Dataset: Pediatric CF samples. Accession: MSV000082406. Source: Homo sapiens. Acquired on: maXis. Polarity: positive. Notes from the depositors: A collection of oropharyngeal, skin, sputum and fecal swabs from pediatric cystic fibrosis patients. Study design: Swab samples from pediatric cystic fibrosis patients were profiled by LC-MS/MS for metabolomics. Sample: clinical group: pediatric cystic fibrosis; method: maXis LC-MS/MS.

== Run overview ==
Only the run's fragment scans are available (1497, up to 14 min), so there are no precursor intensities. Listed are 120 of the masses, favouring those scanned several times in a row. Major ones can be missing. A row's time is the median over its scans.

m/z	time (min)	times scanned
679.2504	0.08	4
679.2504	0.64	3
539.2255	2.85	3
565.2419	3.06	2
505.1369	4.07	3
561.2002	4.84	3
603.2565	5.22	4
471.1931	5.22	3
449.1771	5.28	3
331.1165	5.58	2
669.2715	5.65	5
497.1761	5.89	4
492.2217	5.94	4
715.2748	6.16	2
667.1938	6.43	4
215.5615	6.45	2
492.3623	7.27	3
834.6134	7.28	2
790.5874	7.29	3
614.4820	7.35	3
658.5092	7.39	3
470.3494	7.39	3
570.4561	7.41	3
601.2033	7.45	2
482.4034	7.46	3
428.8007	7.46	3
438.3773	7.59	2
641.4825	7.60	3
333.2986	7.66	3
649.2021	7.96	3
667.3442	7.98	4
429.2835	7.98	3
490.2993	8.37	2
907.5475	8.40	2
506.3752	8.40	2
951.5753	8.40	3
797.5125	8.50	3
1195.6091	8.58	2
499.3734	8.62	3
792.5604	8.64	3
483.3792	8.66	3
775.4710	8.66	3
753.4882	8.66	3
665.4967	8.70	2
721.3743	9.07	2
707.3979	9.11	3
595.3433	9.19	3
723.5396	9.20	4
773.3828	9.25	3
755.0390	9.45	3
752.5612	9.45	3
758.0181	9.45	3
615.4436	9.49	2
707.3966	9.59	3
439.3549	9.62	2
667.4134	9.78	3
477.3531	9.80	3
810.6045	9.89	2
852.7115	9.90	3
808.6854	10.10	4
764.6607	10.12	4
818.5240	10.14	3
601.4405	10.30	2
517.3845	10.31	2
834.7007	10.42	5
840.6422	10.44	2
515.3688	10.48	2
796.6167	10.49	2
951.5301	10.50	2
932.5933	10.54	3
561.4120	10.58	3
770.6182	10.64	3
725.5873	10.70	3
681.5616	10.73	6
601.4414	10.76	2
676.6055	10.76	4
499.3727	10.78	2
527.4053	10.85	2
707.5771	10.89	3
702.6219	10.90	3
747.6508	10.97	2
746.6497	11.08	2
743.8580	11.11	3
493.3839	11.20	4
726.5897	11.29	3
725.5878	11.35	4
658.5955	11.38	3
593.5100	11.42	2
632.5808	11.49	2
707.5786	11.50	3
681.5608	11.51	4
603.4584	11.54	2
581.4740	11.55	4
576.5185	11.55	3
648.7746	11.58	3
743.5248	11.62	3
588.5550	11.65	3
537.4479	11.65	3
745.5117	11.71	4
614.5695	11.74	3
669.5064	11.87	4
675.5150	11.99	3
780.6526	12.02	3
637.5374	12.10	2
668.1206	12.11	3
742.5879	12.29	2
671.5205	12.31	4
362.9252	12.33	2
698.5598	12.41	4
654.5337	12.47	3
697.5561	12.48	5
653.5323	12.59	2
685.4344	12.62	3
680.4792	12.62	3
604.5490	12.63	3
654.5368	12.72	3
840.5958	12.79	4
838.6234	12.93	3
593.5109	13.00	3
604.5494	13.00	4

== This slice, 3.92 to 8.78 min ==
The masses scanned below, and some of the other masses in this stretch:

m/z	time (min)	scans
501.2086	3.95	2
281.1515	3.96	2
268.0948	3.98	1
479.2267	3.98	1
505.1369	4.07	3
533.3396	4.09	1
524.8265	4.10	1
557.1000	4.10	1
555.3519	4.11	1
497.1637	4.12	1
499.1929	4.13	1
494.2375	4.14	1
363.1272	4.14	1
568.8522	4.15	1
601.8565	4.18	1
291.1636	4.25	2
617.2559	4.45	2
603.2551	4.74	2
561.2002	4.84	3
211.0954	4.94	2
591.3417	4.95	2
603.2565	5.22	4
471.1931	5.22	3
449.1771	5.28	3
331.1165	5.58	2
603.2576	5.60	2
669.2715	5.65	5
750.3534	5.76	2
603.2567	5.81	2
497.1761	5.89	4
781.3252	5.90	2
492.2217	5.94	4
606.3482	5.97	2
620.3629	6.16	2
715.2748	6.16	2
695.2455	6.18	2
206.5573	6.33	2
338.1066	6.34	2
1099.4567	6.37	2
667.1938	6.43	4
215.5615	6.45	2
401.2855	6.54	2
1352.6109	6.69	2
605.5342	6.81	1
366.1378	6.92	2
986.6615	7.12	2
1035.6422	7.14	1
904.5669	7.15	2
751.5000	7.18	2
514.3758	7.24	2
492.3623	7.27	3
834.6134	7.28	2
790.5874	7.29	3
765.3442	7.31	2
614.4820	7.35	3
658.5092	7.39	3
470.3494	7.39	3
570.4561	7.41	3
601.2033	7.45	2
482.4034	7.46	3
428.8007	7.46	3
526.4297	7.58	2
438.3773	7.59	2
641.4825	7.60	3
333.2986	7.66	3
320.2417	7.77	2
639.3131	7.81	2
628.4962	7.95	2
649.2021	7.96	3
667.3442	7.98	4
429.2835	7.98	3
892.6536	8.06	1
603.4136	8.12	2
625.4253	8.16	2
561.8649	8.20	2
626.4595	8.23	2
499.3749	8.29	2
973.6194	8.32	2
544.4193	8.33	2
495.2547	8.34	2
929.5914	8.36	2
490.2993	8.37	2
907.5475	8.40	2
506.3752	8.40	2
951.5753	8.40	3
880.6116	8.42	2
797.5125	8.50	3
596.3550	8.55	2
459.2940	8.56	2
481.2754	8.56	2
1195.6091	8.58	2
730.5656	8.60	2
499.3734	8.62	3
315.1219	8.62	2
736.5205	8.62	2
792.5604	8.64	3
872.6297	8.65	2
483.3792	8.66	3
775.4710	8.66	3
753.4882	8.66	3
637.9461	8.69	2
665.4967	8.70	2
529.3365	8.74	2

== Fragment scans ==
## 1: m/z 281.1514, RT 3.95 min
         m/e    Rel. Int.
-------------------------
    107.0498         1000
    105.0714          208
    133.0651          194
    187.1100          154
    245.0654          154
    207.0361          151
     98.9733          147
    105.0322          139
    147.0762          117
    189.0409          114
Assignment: Ion formula C19H21O2+; adduct and structure open. This scan alone may not settle the call. Estimated probability 0.92.

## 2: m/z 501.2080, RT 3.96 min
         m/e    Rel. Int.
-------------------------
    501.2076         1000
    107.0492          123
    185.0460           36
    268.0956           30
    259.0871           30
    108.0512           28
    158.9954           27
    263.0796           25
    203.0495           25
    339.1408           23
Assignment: Tentative composition C25H34NaO9+. This scan alone may not settle the call.

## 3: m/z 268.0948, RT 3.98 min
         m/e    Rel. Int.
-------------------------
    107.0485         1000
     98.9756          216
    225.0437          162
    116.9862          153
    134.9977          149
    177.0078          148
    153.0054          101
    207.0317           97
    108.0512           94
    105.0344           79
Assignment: Tentative composition C16H14NO3+. This scan alone may not settle the call. Estimated probability 0.83.

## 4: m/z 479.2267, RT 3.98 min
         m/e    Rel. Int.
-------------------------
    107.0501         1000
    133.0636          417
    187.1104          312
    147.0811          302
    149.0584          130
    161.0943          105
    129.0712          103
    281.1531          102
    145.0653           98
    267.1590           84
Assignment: Ion formula C25H35O9+; adduct and structure open. This scan alone may not settle the call.

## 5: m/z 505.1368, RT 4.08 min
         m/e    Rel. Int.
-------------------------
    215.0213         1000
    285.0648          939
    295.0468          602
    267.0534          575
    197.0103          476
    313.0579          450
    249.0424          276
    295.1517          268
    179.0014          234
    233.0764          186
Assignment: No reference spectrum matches. Tentative formulas, best first: C22H25N4O8S+, score 0.16.

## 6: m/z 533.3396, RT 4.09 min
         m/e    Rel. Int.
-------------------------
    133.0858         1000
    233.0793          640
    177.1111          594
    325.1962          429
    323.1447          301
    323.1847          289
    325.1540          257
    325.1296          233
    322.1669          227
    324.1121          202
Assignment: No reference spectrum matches. No formula scored well. Low-mass fragments fit 133.0858 C6H13O3+.

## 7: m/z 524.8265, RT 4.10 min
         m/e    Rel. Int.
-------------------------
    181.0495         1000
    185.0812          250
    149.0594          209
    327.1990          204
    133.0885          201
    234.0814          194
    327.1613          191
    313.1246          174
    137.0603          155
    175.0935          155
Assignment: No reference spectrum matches. No formula scored well.

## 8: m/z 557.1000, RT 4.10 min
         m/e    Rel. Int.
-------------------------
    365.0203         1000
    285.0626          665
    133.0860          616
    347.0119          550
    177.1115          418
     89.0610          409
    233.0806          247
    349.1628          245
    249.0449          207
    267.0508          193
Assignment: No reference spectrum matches. No formula scored well. Low-mass fragments fit 133.0860 C6H13O3+.

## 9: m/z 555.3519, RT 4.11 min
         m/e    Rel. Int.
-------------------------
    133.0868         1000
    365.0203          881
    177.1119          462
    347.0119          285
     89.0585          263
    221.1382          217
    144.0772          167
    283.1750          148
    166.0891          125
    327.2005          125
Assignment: Tentative composition C30H51O9+. This scan alone may not settle the call.

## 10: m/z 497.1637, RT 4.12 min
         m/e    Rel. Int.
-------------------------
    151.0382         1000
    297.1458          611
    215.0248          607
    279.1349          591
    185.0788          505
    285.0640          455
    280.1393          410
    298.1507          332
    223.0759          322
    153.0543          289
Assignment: Ion formula C23H29O12+; adduct and structure open. This scan alone may not settle the call.

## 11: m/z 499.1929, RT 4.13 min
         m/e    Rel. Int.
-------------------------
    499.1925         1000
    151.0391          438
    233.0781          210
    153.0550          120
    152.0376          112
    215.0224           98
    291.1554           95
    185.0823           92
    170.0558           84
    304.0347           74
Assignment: C25H32NaO9+; most likely C25H32O9 as [M+Na]+. No structure assigned. Another ion of the same compound would help confirm this. Estimated probability 0.72.

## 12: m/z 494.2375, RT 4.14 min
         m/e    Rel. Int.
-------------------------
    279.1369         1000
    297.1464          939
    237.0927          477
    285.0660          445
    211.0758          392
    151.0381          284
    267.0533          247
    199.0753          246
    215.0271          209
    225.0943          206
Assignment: Comes out with scan 11, and the two masses fit one molecule, C25H32O9, as [M+Na]+ there and [M+NH4]+ here. So this ion is probably C25H36NO9+.

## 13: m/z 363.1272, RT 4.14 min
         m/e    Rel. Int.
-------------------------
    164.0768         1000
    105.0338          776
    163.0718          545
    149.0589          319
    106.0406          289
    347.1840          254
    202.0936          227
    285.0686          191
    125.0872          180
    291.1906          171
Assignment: Tentative composition C17H20FN4O2S+. Estimated probability 0.54.

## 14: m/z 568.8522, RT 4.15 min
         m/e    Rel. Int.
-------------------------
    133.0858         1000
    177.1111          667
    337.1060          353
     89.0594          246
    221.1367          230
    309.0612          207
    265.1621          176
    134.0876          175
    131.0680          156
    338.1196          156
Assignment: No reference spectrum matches. No formula scored well. Low-mass fragments fit 133.0858 C6H13O3+, 89.0594 C4H9O2+.

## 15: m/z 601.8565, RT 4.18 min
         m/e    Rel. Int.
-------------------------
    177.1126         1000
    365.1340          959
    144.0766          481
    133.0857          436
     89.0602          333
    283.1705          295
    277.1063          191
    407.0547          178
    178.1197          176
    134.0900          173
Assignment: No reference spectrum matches. No formula scored well. Low-mass fragments fit 133.0857 C6H13O3+, 89.0602 C4H9O2+.

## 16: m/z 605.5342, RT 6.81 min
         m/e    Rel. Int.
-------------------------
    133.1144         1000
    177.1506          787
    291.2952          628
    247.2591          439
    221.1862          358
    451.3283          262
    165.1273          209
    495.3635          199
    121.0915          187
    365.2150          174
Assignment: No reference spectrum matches. No formula scored well. Low-mass fragments fit 165.1273 C11H17O+.

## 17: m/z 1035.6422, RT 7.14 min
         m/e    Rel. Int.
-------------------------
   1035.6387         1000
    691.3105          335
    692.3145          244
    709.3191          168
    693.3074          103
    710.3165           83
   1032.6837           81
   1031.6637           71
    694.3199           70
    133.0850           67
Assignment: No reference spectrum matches. No formula scored well.

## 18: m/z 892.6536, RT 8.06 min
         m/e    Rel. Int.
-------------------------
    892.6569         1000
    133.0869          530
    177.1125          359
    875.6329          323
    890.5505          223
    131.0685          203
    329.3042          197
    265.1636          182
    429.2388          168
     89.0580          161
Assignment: Tentative composition C44H94NO16+. The call may need more than this one scan.

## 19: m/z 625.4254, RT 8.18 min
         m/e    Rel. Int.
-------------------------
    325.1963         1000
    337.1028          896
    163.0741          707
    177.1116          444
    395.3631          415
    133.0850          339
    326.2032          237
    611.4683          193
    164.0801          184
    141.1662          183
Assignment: Tentative composition C35H61O9+. This scan alone may not settle the call.

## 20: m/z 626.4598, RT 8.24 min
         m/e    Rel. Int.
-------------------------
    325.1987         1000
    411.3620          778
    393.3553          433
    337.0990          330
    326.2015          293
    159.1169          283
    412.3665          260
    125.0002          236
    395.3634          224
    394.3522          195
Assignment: Tentative composition C35H64NO8+.

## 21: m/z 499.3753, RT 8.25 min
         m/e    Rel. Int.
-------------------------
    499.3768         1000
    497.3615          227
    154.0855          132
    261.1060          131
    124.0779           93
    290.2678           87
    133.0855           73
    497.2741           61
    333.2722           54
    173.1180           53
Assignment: Tentative composition C30H52NaO4+. This scan alone may not settle the call.

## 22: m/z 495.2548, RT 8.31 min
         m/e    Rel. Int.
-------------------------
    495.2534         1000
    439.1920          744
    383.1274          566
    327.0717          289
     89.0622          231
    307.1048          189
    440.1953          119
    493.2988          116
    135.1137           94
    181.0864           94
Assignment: Tentative composition C24H40NaO9+. Another ion of the same compound would help confirm this.

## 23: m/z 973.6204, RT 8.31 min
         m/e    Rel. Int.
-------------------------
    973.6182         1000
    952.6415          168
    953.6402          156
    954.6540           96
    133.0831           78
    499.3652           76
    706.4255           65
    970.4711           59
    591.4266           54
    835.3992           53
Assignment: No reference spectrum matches. No formula scored well.

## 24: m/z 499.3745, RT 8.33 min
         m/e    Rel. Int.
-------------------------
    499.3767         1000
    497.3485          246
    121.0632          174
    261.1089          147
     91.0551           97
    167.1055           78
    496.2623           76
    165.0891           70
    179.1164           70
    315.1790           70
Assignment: Tentative composition C30H52NaO4+.

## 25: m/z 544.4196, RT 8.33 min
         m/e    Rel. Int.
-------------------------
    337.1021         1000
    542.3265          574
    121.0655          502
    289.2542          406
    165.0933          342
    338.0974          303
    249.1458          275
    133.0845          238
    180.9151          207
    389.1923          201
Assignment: Tentative composition C30H58NO7+. This scan alone may not settle the call. Much of the strong signal is not assigned to this ion.

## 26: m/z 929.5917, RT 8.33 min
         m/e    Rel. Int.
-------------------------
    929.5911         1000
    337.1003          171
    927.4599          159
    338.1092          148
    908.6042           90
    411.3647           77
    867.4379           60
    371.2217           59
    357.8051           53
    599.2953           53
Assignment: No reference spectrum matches. No formula scored well.

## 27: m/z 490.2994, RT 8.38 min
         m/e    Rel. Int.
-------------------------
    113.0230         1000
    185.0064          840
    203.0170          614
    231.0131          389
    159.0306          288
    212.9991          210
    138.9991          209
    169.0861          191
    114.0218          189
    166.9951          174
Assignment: Ion formula C24H44NO9+; adduct and structure open. Estimated probability 0.95. Class: Carboxylic acids and derivatives. This scan alone may not settle the call.

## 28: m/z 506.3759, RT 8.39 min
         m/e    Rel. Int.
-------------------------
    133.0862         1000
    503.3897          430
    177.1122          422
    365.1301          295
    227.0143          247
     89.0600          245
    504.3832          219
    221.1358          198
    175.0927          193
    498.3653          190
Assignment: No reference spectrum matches. No formula scored well. Low-mass fragments fit 133.0862 C6H13O3+, 89.0600 C4H9O2+.

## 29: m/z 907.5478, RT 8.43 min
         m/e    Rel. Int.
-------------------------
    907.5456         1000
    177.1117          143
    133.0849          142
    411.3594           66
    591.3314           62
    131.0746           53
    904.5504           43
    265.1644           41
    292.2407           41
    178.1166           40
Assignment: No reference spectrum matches. No formula scored well.

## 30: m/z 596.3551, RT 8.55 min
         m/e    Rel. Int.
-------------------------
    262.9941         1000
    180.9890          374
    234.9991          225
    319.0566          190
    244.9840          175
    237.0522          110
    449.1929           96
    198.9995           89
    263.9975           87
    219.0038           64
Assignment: Tentative composition C28H55NO10P+. Estimated probability 0.64.

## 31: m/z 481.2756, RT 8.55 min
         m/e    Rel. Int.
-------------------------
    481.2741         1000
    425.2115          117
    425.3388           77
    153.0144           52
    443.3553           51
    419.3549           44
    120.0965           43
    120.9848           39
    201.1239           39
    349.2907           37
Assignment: Ion formula C24H42NaO8+; adduct and structure open. Another ion of the same compound would help confirm this.

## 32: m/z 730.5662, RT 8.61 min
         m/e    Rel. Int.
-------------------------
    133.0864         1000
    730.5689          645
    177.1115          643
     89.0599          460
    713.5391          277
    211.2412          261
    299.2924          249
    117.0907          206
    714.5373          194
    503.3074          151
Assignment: C37H80NO12+; most likely C37H76O12 as [M+NH4]+. No structure assigned. Estimated probability 0.74. Class: Organooxygen compounds.
Ranked candidates for C37H76O12 [M+NH4]+:
- CCCCCCCCCCCCCCCOCCOCCOCCOCCOCCOCCOCCOCCOCCOCCOCCO, p=19%
- not listed, p=81%

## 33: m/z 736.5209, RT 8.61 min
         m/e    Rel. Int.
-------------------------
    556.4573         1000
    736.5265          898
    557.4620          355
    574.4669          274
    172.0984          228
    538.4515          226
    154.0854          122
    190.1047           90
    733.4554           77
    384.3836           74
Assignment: C38H74NO12+; most likely C38H73NO12 as [M+H]+. No structure assigned. Estimated probability 0.77.
Ranked candidates for C38H73NO12 [M+H]+:
- CCCCCCCCCCCCCCCCCCCCCCC(O)C(=O)NC(COC1OC(CO)C(O)C(O)C1O)C(O)C(O)CCCC(=O)O (in silico), p=13%
- not listed, p=87%

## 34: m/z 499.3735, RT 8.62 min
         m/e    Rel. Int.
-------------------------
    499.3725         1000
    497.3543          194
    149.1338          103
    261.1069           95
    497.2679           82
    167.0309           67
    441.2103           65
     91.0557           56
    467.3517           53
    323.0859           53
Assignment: Tentative composition C30H52NaO4+.

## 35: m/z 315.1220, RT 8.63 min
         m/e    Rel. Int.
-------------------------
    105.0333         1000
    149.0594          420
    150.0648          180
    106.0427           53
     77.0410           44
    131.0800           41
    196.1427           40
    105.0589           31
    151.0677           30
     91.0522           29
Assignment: [M+H]+ of C18H18O5; probably Diethylene glycol dibenzoate, O=C(OCCOCCOC(=O)c1ccccc1)c1ccccc1 or a near isomer. Estimated probability 0.84.
Ranked candidates for C18H18O5 [M+H]+:
- Diethylene glycol dibenzoate, O=C(OCCOCCOC(=O)c1ccccc1)c1ccccc1, p=47%
- not listed, p=53%

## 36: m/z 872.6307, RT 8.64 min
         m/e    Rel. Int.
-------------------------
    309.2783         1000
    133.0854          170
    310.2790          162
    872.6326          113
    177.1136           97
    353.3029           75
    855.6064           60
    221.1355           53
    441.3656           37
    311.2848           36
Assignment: C44H90NO15+; most likely C44H86O15 as [M+NH4]+. No structure assigned. This scan alone may not settle the call. Estimated probability 0.75.
Ranked candidates for C44H86O15 [M+NH4]+:
- CCCCCCCCC=CCCCCCCCC(=O)OCCOCCOCCOCCOCCOCCOCCOCCOCCOCCOCCOCCOCCO (in silico), p=14%
- not listed, p=86%

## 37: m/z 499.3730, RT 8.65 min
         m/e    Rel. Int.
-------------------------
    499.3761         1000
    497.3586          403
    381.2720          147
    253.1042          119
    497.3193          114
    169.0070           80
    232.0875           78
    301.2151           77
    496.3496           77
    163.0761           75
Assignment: Tentative composition C30H52NaO4+. This scan alone may not settle the call.

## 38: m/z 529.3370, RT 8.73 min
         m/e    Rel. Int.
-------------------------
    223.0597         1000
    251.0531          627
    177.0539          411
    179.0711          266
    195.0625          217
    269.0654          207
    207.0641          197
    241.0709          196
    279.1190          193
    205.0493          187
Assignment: Tentative composition C28H49O9+. Another ion of the same compound would help confirm this. Estimated probability 0.72.

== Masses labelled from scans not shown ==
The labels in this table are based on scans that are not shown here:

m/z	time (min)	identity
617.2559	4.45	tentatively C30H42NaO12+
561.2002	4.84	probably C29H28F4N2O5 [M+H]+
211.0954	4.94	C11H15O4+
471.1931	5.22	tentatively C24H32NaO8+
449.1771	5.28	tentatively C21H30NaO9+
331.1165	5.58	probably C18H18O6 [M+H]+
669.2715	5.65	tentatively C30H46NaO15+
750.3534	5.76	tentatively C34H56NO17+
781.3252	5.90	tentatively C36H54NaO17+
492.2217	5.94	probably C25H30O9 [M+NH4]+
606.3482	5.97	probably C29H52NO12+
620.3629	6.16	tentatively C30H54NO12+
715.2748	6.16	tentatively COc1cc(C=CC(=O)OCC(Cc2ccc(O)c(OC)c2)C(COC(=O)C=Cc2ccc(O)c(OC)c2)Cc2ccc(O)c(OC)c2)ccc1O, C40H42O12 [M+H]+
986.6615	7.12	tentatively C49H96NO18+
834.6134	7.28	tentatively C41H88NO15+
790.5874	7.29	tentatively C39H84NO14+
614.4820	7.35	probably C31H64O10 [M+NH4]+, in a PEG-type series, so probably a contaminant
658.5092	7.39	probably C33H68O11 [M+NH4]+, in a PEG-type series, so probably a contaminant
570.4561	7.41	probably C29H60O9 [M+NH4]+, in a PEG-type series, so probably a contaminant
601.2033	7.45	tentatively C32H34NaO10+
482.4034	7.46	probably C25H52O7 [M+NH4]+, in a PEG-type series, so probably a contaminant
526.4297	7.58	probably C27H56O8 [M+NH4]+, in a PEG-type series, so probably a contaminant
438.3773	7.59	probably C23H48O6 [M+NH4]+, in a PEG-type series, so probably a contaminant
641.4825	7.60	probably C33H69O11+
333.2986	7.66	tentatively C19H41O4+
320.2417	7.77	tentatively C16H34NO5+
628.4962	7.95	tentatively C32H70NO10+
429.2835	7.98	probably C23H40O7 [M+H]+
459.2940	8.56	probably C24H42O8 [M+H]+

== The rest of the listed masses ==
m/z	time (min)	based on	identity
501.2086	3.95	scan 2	tentatively C25H34NaO9+
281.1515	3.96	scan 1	probably C19H21O2+
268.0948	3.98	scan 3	tentatively C16H14NO3+
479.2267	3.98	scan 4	probably C25H35O9+
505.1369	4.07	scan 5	unknown
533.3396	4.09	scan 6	unknown
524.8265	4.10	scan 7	unknown
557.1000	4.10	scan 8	unknown
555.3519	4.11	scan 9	tentatively C30H51O9+
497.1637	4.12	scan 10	probably C23H29O12+
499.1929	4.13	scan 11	probably C25H32O9 [M+Na]+
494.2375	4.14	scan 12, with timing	probably [M+NH4]+ of the molecule that gives 499.1929 (C25H32O9)
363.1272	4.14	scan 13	tentatively C17H20FN4O2S+
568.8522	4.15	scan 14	unknown
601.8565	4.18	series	probably an ethoxylated polymer, one of a series with steps of C2H4O
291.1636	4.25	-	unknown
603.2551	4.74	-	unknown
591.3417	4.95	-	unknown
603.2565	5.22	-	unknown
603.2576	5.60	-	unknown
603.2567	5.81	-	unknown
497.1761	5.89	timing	probably [M+Na]+ of the molecule that gives 492.2217 (C25H30O9)
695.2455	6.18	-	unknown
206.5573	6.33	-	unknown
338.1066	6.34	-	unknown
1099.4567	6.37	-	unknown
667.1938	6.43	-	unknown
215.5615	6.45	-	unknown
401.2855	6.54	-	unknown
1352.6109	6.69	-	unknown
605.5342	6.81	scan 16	unknown
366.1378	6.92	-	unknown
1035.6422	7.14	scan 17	unknown
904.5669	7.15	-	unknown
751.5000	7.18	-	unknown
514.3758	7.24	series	probably an ethoxylated polymer, one of a series with steps of C2H4O
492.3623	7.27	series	probably an ethoxylated polymer, one of a series with steps of C2H4O
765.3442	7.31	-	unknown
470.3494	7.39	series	probably an ethoxylated polymer, one of a series with steps of C2H4O
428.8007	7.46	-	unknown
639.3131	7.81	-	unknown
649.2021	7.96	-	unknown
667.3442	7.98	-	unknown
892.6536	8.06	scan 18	tentatively C44H94NO16+
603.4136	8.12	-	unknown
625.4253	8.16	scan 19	tentatively C35H61O9+
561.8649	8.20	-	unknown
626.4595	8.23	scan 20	tentatively C35H64NO8+
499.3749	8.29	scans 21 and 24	tentatively C30H52NaO4+
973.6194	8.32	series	probably an ethoxylated polymer, one of a series with steps of C2H4O
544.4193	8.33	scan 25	tentatively C30H58NO7+ (the spectrum may be mixed)
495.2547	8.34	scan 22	tentatively C24H40NaO9+
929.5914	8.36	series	probably an ethoxylated polymer, one of a series with steps of C2H4O
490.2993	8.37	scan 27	probably C24H44NO9+
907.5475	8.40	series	probably an ethoxylated polymer, one of a series with steps of C2H4O
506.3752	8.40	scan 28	unknown
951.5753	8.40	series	probably an ethoxylated polymer, one of a series with steps of C2H4O
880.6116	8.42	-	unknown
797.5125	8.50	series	probably an ethoxylated polymer, one of a series with steps of C2H4O
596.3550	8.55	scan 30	tentatively C28H55NO10P+
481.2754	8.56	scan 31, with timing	probably [M+Na]+ of the molecule that gives 459.2940 (C24H42O8)
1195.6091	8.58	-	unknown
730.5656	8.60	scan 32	probably C37H76O12 [M+NH4]+
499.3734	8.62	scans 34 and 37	tentatively C30H52NaO4+
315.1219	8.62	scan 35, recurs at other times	likely Diethylene glycol dibenzoate or an isomer, C18H18O5 [M+H]+, usually a lab contaminant (perhaps background, or a peak's tail)
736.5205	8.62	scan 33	probably C38H73NO12 [M+H]+
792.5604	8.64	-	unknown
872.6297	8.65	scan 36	probably C44H86O15 [M+NH4]+
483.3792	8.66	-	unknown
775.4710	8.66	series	probably an ethoxylated polymer, one of a series with steps of C2H4O
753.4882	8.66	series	probably an ethoxylated polymer, one of a series with steps of C2H4O
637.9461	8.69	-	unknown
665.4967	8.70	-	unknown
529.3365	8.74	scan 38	tentatively C28H49O9+

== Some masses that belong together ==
- At 4.13 min, 2 masses probably come from one molecule, C25H32O9: 499.1929 [M+Na]+ and 494.2375 [M+NH4]+.
- At 5.94 min, 2 masses probably come from one molecule, C25H30O9: 492.2217 [M+NH4]+ and 497.1761 [M+Na]+.
- At 8.56 min, 2 masses probably come from one molecule, C24H42O8: 459.2940 [M+H]+ and 481.2754 [M+Na]+.